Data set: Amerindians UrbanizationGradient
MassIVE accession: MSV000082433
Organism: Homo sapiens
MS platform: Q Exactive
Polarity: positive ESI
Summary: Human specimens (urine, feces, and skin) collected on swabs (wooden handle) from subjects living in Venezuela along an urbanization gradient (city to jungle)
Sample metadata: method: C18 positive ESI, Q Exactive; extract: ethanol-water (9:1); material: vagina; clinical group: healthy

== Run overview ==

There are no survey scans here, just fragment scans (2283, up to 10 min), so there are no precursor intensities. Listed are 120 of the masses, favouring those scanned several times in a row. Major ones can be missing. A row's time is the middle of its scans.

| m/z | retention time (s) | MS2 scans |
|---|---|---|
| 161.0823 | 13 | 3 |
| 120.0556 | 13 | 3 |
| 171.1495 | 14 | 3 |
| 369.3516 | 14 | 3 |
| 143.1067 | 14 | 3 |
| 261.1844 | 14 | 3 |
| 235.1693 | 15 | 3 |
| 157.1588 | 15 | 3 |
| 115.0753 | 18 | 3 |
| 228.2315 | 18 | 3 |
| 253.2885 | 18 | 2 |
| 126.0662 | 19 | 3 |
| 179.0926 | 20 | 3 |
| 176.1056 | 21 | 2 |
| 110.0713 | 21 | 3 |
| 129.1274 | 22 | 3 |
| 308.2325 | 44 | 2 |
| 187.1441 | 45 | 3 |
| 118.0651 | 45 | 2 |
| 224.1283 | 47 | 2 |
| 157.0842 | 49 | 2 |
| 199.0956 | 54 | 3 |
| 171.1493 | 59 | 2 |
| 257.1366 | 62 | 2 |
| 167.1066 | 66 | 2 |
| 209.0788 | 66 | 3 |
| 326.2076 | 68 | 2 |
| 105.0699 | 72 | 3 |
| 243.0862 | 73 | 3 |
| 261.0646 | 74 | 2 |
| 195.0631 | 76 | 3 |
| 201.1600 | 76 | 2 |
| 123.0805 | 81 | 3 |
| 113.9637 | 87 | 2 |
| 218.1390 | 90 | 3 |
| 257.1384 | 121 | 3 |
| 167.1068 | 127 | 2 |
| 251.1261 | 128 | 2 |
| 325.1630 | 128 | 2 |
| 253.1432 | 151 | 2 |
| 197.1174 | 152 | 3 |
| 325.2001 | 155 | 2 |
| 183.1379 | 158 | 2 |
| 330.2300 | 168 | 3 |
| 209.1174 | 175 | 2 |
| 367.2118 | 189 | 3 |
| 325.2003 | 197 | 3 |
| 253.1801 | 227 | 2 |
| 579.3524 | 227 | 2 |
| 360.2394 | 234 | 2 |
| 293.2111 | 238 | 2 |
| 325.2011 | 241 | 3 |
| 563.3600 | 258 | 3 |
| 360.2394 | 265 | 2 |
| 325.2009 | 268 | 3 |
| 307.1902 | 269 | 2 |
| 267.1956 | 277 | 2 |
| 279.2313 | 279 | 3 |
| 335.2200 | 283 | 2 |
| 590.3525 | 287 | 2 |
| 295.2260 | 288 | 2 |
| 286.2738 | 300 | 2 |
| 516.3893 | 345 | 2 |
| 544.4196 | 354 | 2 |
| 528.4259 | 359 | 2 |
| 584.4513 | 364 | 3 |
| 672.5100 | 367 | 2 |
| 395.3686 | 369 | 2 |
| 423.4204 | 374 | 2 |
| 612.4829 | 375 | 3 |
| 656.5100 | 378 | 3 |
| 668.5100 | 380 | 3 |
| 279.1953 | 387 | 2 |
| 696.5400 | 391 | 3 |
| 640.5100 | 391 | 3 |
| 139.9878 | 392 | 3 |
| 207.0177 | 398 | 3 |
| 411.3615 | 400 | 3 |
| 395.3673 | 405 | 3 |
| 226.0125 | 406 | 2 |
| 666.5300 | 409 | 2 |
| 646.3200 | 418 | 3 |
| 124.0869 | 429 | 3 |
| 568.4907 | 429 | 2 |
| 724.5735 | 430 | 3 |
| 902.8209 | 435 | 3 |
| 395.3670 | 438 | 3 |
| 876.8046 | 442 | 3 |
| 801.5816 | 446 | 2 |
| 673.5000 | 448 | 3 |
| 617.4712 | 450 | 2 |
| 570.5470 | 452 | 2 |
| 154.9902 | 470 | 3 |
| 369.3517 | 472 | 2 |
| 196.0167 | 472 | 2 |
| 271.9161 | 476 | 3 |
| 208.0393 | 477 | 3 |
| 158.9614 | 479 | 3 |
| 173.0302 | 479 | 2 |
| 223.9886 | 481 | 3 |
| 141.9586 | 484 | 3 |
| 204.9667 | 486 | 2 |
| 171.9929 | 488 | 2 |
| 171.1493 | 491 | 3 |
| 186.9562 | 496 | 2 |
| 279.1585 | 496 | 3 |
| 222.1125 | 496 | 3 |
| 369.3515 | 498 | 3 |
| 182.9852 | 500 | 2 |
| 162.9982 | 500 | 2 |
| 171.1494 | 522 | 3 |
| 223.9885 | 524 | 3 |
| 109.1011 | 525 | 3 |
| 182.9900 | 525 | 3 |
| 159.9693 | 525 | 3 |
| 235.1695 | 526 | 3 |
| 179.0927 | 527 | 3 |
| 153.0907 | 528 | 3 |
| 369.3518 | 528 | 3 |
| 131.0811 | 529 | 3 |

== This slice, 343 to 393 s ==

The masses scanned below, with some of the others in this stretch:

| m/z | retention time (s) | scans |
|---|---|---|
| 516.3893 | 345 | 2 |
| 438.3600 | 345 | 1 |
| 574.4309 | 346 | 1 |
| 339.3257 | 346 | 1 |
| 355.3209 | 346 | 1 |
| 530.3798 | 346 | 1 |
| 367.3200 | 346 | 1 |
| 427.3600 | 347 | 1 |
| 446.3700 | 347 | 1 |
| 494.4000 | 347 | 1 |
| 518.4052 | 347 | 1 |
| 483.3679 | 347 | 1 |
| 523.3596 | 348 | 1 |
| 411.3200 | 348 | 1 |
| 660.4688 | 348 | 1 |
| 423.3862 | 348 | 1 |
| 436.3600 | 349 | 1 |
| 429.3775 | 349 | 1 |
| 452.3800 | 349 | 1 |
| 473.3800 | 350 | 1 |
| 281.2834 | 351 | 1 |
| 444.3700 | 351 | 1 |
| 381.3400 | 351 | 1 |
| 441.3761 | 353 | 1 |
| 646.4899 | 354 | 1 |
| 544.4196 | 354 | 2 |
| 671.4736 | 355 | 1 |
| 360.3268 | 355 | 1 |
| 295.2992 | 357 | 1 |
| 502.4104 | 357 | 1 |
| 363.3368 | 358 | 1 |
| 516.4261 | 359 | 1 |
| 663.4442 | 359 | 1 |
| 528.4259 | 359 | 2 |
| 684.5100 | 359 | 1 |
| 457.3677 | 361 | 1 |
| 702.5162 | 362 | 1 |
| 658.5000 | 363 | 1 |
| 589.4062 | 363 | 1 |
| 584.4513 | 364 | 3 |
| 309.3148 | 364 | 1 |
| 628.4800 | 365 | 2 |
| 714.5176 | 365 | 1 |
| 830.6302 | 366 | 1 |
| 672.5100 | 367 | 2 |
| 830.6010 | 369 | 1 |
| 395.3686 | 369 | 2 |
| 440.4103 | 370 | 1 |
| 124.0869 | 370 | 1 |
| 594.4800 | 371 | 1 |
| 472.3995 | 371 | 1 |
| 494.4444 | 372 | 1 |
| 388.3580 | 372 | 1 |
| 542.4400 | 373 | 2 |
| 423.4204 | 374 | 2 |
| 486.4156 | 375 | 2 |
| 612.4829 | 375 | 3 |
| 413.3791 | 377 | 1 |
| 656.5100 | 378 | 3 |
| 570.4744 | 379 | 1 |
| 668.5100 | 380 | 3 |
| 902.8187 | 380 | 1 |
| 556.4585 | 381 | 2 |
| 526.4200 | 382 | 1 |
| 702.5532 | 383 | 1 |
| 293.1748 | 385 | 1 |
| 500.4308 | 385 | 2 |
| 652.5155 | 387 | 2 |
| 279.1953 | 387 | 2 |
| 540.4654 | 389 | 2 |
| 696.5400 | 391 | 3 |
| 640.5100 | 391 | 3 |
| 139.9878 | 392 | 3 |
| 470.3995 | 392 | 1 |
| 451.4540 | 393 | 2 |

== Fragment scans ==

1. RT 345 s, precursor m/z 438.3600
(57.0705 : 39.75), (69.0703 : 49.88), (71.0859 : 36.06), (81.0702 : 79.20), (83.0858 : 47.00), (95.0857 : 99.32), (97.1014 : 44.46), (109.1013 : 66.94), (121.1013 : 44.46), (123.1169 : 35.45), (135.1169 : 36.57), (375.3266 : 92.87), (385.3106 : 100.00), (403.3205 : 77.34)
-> Likely formula C26H44O4 ([M+NH4]+, ion C26H48NO4+). A better scan would help confirm this. (p = 0.85).
Peaks: 57.0705 C4H9+ | 69.0703 C5H9+ | 71.0859 C5H11+ | 81.0702 C6H9+ | 83.0858 C6H11+ | 95.0857 C7H11+ | 97.1014 C7H13+ | 109.1013 C8H13+ | 123.1169 C9H15+ | 135.1169 C10H15+ | 375.3266 C25H43O2+ | 385.3106 C26H41O2+ | 403.3205 C26H43O3+

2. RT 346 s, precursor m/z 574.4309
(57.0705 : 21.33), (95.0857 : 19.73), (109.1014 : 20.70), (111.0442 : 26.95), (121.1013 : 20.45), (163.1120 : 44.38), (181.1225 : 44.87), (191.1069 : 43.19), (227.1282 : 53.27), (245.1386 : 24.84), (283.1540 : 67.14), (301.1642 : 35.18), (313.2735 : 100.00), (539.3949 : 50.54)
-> Best ion formula, uncertain: C31H60NO8+.
Peaks: 57.0705 C4H9+ | 95.0857 C7H11+ | 109.1014 C8H13+ | 111.0442 C6H7O2+ | 163.1120 C11H15O+ | 181.1225 C11H17O2+ | 191.1069 C12H15O2+ | 227.1282 C12H19O4+ | 245.1386 C12H21O5+ | 283.1540 C15H23O5+ | 301.1642 C15H25O6+ | 313.2735 C19H37O3+ | 539.3949 C31H55O7+

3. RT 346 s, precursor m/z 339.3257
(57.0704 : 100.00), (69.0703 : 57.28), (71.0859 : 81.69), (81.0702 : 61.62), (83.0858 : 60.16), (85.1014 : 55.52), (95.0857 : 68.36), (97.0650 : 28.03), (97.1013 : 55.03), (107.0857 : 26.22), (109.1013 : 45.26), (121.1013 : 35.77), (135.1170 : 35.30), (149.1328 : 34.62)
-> Likely formula C22H44O3 ([M+H-H2O]+, ion C22H43O2+). (p = 0.83). Class: Fatty Acyls.
Peaks: 57.0704 C4H9+ | 69.0703 C5H9+ | 71.0859 C5H11+ | 81.0702 C6H9+ | 83.0858 C6H11+ | 85.1014 C6H13+ | 95.0857 C7H11+ | 97.0650 C6H9O+ | 97.1013 C7H13+ | 107.0857 C8H11+ | 109.1013 C8H13+ | 135.1170 C10H15+ | 149.1328 C11H17+

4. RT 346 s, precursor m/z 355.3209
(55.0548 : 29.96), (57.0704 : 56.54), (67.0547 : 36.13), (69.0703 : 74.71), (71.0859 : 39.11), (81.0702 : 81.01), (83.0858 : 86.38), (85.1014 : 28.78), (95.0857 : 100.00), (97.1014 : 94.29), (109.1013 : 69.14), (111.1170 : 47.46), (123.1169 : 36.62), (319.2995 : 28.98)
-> Likely formula C22H42O3 ([M+H]+, ion C22H43O3+). (p = 0.89).
Peaks: 55.0548 C4H7+ | 57.0704 C4H9+ | 67.0547 C5H7+ | 69.0703 C5H9+ | 71.0859 C5H11+ | 81.0702 C6H9+ | 83.0858 C6H11+ | 85.1014 C6H13+ | 95.0857 C7H11+ | 97.1014 C7H13+ | 109.1013 C8H13+ | 111.1170 C8H15+ | 123.1169 C9H15+ | 319.2995 C22H39O+

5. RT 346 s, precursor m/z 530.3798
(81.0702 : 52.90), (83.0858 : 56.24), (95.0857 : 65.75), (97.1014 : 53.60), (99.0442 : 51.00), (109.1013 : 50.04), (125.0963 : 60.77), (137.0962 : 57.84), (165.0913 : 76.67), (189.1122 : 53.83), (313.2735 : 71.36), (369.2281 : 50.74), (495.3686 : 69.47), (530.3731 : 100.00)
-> Fragments with one fitting formula: 137.0962 C9H13O+, 109.1013 C8H13+, 99.0442 C5H7O2+, 97.1014 C7H13+, 95.0857 C7H11+, 83.0858 C6H11+, 81.0702 C6H9+. Formula candidates: C27H52N3O7+ 0.38. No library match.

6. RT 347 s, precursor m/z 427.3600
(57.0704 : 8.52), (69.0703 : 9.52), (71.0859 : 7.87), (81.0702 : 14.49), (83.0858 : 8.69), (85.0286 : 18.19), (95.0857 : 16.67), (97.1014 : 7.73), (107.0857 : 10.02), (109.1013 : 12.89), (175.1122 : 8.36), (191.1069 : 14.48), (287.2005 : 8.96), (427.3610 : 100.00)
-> Fragments with one fitting formula: 109.1013 C8H13+, 107.0857 C8H11+, 97.1014 C7H13+, 95.0857 C7H11+, 85.0286 C4H5O2+, 83.0858 C6H11+, 81.0702 C6H9+, 71.0859 C5H11+, 69.0703 C5H9+, 57.0704 C4H9+. Formula: undetermined. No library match.

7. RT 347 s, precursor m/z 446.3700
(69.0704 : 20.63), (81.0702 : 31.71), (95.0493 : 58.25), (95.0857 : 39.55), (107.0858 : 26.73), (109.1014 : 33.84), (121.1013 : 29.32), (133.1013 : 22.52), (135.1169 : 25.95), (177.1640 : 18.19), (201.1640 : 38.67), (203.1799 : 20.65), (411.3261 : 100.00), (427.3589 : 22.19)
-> Best ion formula, uncertain: C29H49O3+. The selected precursor is its M+1 isotope peak. (p = 0.53)

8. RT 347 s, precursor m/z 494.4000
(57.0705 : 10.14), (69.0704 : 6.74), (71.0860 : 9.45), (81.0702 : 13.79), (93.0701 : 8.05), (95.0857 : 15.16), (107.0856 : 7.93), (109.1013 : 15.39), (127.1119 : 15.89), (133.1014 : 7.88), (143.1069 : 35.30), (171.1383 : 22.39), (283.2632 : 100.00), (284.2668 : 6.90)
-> Formula candidates: C33H52NO2+ 0.88. Assuming C33H52NO2+: assigned product ions: 283.2632 C18H35O2+, 171.1383 C10H19O2+, 143.1069 C8H15O2+, 127.1119 C8H15O+, 109.1013 C8H13+, 107.0856 C8H11+, 95.0857 C7H11+, 93.0701 C7H9+, 81.0702 C6H9+, 71.0860 C5H11+, 69.0704 C5H9+, 57.0705 C4H9+. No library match.

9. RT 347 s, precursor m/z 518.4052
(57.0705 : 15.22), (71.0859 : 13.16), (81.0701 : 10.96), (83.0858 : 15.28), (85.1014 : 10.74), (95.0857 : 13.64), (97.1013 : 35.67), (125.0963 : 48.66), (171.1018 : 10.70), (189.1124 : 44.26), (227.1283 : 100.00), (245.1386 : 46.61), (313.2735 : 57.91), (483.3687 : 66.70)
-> Best ion formula, uncertain: C28H56NO7+.
Peaks: 57.0705 C4H9+ | 71.0859 C5H11+ | 81.0701 C6H9+ | 83.0858 C6H11+ | 85.1014 C6H13+ | 95.0857 C7H11+ | 97.1013 C7H13+ | 171.1018 C9H15O3+ | 189.1124 C9H17O4+ | 227.1283 C12H19O4+ | 245.1386 C12H21O5+ | 313.2735 C19H37O3+ | 483.3687 C28H51O6+

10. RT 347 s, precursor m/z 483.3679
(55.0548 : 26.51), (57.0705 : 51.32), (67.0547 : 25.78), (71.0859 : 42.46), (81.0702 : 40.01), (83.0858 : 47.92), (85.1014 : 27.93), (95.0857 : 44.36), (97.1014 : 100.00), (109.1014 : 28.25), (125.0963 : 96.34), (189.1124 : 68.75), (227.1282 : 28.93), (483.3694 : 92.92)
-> Best ion formula, uncertain: C28H51O6+. May be an in-source fragment. (p = 0.89).
Peaks: 55.0548 C4H7+ | 57.0705 C4H9+ | 67.0547 C5H7+ | 71.0859 C5H11+ | 81.0702 C6H9+ | 83.0858 C6H11+ | 85.1014 C6H13+ | 95.0857 C7H11+ | 97.1014 C7H13+ | 109.1014 C8H13+ | 189.1124 C9H17O4+ | 227.1282 C12H19O4+ | 483.3694 C28H51O6+ (precursor)

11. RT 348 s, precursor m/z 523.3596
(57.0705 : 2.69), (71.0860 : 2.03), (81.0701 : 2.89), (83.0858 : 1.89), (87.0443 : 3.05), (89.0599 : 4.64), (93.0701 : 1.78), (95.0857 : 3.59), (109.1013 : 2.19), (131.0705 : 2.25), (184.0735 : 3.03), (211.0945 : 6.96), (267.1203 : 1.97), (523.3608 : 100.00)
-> Fragments with one fitting formula: 131.0705 C6H11O3+, 109.1013 C8H13+, 95.0857 C7H11+, 93.0701 C7H9+, 89.0599 C4H9O2+, 87.0443 C4H7O2+, 83.0858 C6H11+, 81.0701 C6H9+, 71.0860 C5H11+, 57.0705 C4H9+. Commonly read as 89.0599 (polyethylene glycol unit), though other structures fit. Formula: undetermined. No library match.

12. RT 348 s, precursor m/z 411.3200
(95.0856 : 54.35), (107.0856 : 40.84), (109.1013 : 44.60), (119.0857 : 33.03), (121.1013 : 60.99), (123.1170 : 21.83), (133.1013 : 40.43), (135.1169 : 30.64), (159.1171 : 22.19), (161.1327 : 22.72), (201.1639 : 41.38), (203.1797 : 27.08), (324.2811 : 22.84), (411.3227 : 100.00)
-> Formula candidates: C23H43N2O4+ 0.81. Top candidate: [M+H]+ of C23H42N2O4. Assuming C23H43N2O4+: fragments: 203.1797 C15H23+, 201.1639 C15H21+, 161.1327 C12H17+, 159.1171 C12H15+, 135.1169 C10H15+, 123.1170 C9H15+, 119.0857 C9H11+, 109.1013 C8H13+, 107.0856 C8H11+, 95.0856 C7H11+. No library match.

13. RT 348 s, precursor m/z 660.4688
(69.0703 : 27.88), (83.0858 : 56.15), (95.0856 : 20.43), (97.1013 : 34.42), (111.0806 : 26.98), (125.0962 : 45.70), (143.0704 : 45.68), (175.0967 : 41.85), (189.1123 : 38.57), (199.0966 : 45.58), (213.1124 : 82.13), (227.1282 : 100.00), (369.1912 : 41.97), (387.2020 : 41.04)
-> Best ion formula, uncertain: C35H66NO10+.
Peaks: 69.0703 C5H9+ | 83.0858 C6H11+ | 95.0856 C7H11+ | 97.1013 C7H13+ | 111.0806 C7H11O+ | 143.0704 C7H11O3+ | 175.0967 C8H15O4+ | 189.1123 C9H17O4+ | 199.0966 C10H15O4+ | 213.1124 C11H17O4+ | 227.1282 C12H19O4+ | 387.2020 C19H31O8+

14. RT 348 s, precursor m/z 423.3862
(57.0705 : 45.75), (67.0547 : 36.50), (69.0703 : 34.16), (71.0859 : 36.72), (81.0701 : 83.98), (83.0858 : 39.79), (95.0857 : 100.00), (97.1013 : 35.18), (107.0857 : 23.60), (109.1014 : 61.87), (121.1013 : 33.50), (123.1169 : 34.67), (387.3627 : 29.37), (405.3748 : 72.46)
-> A weak lead: FA 27:2;O, C27H50O3, [M+H]+. (p = 0.57).
Peaks: 57.0705 C4H9+ | 67.0547 C5H7+ | 69.0703 C5H9+ | 71.0859 C5H11+ | 81.0701 C6H9+ | 83.0858 C6H11+ | 95.0857 C7H11+ | 97.1013 C7H13+ | 107.0857 C8H11+ | 109.1014 C8H13+ | 123.1169 C9H15+ | 387.3627 C27H47O+ | 405.3748 C27H49O2+

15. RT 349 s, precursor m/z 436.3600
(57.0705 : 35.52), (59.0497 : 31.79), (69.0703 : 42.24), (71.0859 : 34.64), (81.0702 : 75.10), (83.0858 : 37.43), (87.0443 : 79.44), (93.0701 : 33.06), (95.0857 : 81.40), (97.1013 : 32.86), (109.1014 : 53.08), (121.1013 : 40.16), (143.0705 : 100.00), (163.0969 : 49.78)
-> Fragments with one fitting formula: 143.0705 C7H11O3+, 109.1014 C8H13+, 97.1013 C7H13+, 95.0857 C7H11+, 93.0701 C7H9+, 87.0443 C4H7O2+, 83.0858 C6H11+, 81.0702 C6H9+, 71.0859 C5H11+, 69.0703 C5H9+, 59.0497 C3H7O+, 57.0705 C4H9+. Formula: undetermined. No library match.

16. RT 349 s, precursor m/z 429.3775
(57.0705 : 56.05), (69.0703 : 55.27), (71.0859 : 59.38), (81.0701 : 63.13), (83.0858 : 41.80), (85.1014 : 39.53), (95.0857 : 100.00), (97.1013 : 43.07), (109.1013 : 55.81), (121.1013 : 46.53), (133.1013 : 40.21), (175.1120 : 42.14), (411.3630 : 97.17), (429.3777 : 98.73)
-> Fragments with one fitting formula: 109.1013 C8H13+, 97.1013 C7H13+, 95.0857 C7H11+, 85.1014 C6H13+, 83.0858 C6H11+, 81.0701 C6H9+, 71.0859 C5H11+, 69.0703 C5H9+, 57.0705 C4H9+. Formula: undetermined. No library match.

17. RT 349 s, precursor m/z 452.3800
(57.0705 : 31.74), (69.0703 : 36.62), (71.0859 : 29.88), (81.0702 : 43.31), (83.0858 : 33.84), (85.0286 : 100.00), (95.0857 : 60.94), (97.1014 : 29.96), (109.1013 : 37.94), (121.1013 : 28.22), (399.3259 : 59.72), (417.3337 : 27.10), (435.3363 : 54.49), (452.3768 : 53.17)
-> Fragments with one fitting formula: 109.1013 C8H13+, 97.1014 C7H13+, 95.0857 C7H11+, 85.0286 C4H5O2+, 83.0858 C6H11+, 81.0702 C6H9+, 71.0859 C5H11+, 69.0703 C5H9+, 57.0705 C4H9+. Formula: undetermined. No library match.

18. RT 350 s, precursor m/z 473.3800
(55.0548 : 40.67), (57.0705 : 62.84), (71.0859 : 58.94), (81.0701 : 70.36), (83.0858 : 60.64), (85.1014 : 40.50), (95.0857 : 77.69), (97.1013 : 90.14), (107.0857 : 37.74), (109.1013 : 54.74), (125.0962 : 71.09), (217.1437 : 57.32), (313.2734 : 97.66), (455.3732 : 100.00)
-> Fragments with one fitting formula: 109.1013 C8H13+, 107.0857 C8H11+, 97.1013 C7H13+, 95.0857 C7H11+, 85.1014 C6H13+, 83.0858 C6H11+, 81.0701 C6H9+, 71.0859 C5H11+, 57.0705 C4H9+, 55.0548 C4H7+. Formula: undetermined. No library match.

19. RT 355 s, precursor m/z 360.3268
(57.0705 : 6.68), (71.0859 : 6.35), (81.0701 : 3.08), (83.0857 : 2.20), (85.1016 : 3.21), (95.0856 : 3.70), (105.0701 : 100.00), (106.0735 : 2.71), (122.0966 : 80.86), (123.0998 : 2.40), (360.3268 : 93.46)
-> Likely formula C24H41NO ([M+H]+, ion C24H42NO+). (p = 0.99). Class: Fatty Acyls.
Peaks: 57.0705 C4H9+ | 71.0859 C5H11+ | 105.0701 C8H9+ | 122.0966 C8H12N+ | 360.3268 C24H42NO+ (precursor)

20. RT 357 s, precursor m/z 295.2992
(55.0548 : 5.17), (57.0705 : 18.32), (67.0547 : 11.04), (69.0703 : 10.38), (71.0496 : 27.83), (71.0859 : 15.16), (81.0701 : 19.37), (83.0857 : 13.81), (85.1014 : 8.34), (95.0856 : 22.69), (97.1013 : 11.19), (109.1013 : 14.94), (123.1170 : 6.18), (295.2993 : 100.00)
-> Best ion formula, uncertain: C20H39O+. (p = 0.63).
Peaks: 55.0548 C4H7+ | 57.0705 C4H9+ | 67.0547 C5H7+ | 69.0703 C5H9+ | 71.0496 C4H7O+ | 71.0859 C5H11+ | 81.0701 C6H9+ | 83.0857 C6H11+ | 85.1014 C6H13+ | 95.0856 C7H11+ | 97.1013 C7H13+ | 109.1013 C8H13+ | 123.1170 C9H15+ | 295.2993 C20H39O+ (precursor)

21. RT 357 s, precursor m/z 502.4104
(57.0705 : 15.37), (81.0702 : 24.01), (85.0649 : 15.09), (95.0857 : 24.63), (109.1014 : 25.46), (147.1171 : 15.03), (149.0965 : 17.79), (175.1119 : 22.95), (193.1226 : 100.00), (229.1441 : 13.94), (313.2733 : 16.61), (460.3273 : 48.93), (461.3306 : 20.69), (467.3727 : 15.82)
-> Likely formula C28H52O6 ([M+NH4]+, ion C28H56NO6+). (p = 0.99).
Peaks: 57.0705 C4H9+ | 81.0702 C6H9+ | 85.0649 C5H9O+ | 95.0857 C7H11+ | 109.1014 C8H13+ | 147.1171 C11H15+ | 149.0965 C10H13O+ | 175.1119 C12H15O+ | 193.1226 C12H17O2+ | 229.1441 C12H21O4+ | 313.2733 C19H37O3+ | 467.3727 C28H51O5+

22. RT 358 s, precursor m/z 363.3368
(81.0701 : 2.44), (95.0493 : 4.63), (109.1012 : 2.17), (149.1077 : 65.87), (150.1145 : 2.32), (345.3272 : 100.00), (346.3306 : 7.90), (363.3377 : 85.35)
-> Likely formula C23H42N2O ([M+H]+, ion C23H43N2O+). (p = 0.95).
Peaks: 95.0493 C6H7O+ | 149.1077 C9H13N2+ | 345.3272 C23H41N2+ | 363.3377 C23H43N2O+ (precursor)

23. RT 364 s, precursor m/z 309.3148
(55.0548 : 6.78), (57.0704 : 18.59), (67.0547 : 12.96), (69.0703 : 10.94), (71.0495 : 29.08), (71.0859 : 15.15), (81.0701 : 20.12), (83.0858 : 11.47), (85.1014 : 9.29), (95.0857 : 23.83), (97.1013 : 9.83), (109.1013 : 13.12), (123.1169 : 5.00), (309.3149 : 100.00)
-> Ion formula C21H41O+; adduct and structure open. (p = 0.99).
Peaks: 55.0548 C4H7+ | 57.0704 C4H9+ | 67.0547 C5H7+ | 69.0703 C5H9+ | 71.0495 C4H7O+ | 71.0859 C5H11+ | 81.0701 C6H9+ | 83.0858 C6H11+ | 85.1014 C6H13+ | 95.0857 C7H11+ | 97.1013 C7H13+ | 109.1013 C8H13+ | 123.1169 C9H15+ | 309.3149 C21H41O+ (precursor)

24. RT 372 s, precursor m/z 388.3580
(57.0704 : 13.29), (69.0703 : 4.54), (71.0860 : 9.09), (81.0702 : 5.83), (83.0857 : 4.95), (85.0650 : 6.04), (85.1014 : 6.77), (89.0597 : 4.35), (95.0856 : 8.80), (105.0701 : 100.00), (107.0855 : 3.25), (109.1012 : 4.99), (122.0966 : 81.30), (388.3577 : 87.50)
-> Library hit: C(CCCCCCCCCCCCCCC)CC(=O)NCCc1ccccc1; C26H45NO; [M+H]+. Chain isomers are possible.
Peaks: 57.0704 C4H9+ | 69.0703 C5H9+ | 71.0860 C5H11+ | 81.0702 C6H9+ | 83.0857 C6H11+ | 85.1014 C6H13+ | 95.0856 C7H11+ | 105.0701 C8H9+ | 109.1012 C8H13+ | 122.0966 C8H12N+ | 388.3577 C26H46NO+ (precursor)

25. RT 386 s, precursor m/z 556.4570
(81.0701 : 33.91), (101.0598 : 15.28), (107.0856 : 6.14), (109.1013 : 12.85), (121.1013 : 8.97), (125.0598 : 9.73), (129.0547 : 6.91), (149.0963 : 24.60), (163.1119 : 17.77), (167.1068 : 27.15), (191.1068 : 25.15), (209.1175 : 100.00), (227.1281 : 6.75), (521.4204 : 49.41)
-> Likely formula C32H58O6 ([M+NH4]+, ion C32H62NO6+). (p = 0.82).
Peaks: 81.0701 C6H9+ | 101.0598 C5H9O2+ | 107.0856 C8H11+ | 109.1013 C8H13+ | 125.0598 C7H9O2+ | 129.0547 C6H9O3+ | 149.0963 C10H13O+ | 163.1119 C11H15O+ | 167.1068 C10H15O2+ | 191.1068 C12H15O2+ | 209.1175 C12H17O3+ | 227.1281 C12H19O4+ | 521.4204 C32H57O5+

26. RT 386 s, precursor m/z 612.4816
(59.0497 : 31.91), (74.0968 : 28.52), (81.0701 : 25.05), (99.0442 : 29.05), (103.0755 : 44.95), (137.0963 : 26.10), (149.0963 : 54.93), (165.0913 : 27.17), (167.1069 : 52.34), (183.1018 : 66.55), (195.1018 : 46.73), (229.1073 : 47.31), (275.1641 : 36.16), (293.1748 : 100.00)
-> Best ion formula, uncertain: C35H66NO7+. (p = 0.58).
Peaks: 59.0497 C3H7O+ | 81.0701 C6H9+ | 99.0442 C5H7O2+ | 103.0755 C5H11O2+ | 137.0963 C9H13O+ | 149.0963 C10H13O+ | 165.0913 C10H13O2+ | 167.1069 C10H15O2+ | 183.1018 C10H15O3+ | 195.1018 C11H15O3+ | 229.1073 C11H17O5+ | 275.1641 C17H23O3+ | 293.1748 C17H25O4+

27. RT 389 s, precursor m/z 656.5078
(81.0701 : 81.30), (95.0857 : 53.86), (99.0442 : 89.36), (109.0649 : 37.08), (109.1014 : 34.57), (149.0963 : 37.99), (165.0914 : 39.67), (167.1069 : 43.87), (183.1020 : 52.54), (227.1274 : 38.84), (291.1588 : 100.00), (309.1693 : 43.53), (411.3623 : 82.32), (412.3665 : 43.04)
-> [M+NH4]+ of C37H66O8; a weak lead is Squamostatin-A, CCCCCCC(O)CCCC(O)C1CCC(C(O)CCC(O)C2CCC(CCCCCCCCCC3=CC(C)OC3=O)O2)O1 or something close to it. (p = 0.51). Class: Fatty Acyls.
Peaks: 81.0701 C6H9+ | 95.0857 C7H11+ | 99.0442 C5H7O2+ | 109.0649 C7H9O+ | 109.1014 C8H13+ | 149.0963 C10H13O+ | 165.0914 C10H13O2+ | 167.1069 C10H15O2+ | 183.1020 C10H15O3+ | 227.1274 C12H19O4+ | 291.1588 C17H23O4+ | 309.1693 C17H25O5+

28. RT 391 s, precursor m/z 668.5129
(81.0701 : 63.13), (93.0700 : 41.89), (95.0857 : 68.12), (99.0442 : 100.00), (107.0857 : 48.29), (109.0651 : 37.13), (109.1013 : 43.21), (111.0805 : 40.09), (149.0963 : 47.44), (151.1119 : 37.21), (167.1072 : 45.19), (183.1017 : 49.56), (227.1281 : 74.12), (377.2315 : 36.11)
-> Likely formula C38H66O8 ([M+NH4]+, ion C38H70NO8+). (p = 0.75).
Peaks: 81.0701 C6H9+ | 93.0700 C7H9+ | 95.0857 C7H11+ | 99.0442 C5H7O2+ | 107.0857 C8H11+ | 109.0651 C7H9O+ | 109.1013 C8H13+ | 111.0805 C7H11O+ | 149.0963 C10H13O+ | 151.1119 C10H15O+ | 167.1072 C10H15O2+ | 183.1017 C10H15O3+ | 227.1281 C12H19O4+

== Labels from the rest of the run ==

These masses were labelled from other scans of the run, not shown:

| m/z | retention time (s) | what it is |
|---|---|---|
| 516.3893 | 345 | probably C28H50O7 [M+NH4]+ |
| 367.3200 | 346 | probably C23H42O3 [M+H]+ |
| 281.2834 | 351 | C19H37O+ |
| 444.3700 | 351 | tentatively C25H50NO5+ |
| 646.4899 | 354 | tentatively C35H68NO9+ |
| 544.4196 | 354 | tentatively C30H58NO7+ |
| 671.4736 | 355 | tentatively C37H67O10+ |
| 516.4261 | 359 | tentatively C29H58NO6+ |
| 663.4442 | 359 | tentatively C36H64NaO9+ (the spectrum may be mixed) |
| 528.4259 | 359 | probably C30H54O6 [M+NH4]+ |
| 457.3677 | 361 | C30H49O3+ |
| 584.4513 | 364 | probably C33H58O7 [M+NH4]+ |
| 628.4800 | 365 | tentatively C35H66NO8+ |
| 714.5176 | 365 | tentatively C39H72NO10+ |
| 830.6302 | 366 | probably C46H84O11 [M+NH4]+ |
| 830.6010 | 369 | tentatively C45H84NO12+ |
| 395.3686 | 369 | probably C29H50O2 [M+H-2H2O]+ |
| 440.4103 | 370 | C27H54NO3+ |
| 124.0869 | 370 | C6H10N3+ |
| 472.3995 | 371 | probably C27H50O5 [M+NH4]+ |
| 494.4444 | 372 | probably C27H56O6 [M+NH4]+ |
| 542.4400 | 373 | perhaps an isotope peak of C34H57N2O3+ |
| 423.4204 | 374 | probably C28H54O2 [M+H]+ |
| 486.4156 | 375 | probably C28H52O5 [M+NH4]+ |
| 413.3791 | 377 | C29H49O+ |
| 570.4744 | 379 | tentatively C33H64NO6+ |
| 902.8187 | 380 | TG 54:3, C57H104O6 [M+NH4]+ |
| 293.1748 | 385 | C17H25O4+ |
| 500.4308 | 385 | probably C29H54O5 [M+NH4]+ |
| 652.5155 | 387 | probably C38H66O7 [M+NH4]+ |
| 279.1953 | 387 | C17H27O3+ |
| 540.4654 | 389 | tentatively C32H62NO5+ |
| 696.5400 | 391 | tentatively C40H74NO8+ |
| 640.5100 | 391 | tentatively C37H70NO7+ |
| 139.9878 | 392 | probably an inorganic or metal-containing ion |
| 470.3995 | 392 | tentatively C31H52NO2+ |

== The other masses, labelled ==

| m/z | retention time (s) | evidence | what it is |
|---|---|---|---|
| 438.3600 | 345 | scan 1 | probably C26H44O4 [M+NH4]+ |
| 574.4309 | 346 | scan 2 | tentatively C31H60NO8+ |
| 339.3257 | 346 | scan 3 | probably C22H44O3 [M+H-H2O]+ |
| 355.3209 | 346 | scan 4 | probably C22H42O3 [M+H]+ |
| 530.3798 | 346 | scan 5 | unlabelled |
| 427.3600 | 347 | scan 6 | unlabelled |
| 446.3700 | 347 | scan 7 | perhaps an isotope peak of C29H49O3+ |
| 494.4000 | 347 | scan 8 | unlabelled |
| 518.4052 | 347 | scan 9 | tentatively C28H56NO7+ |
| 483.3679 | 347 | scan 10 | tentatively C28H51O6+ |
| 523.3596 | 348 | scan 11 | unlabelled |
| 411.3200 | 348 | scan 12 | unlabelled |
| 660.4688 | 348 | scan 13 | tentatively C35H66NO10+ |
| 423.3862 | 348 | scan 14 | tentatively FA 27:2;O, C27H50O3 [M+H]+ |
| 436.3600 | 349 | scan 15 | unlabelled |
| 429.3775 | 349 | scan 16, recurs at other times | unlabelled (perhaps background, or a peak's tail) |
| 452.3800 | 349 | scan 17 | unlabelled |
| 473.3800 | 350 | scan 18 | unlabelled |
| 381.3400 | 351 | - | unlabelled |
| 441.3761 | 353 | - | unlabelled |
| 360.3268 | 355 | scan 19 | probably C24H41NO [M+H]+ |
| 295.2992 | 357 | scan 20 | tentatively C20H39O+ |
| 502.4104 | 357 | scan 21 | probably C28H52O6 [M+NH4]+ |
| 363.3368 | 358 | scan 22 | probably C23H42N2O [M+H]+ |
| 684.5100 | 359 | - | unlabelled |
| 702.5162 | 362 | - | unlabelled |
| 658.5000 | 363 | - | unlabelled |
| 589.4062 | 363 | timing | probably [M+Na]+ of the molecule that gives 584.4513 (C33H58O7) |
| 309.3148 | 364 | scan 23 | C21H41O+ |
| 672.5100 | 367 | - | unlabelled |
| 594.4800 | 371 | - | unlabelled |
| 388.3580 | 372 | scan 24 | putatively CCCCCCCCCCCCCCCCCC(=O)NCCc1ccccc1 or an isomer, C26H45NO [M+H]+ |
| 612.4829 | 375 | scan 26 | tentatively C35H66NO7+ |
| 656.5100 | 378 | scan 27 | tentatively Squamostatin-A or an isomer, C37H66O8 [M+NH4]+ |
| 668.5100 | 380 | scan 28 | probably C38H66O8 [M+NH4]+ |
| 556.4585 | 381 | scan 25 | probably C32H58O6 [M+NH4]+ |
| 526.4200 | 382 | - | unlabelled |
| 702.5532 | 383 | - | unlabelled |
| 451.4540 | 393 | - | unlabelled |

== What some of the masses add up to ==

- At 364 s, 2 masses probably come from one molecule, C33H58O7: 584.4513 [M+NH4]+ and 589.4062 [M+Na]+.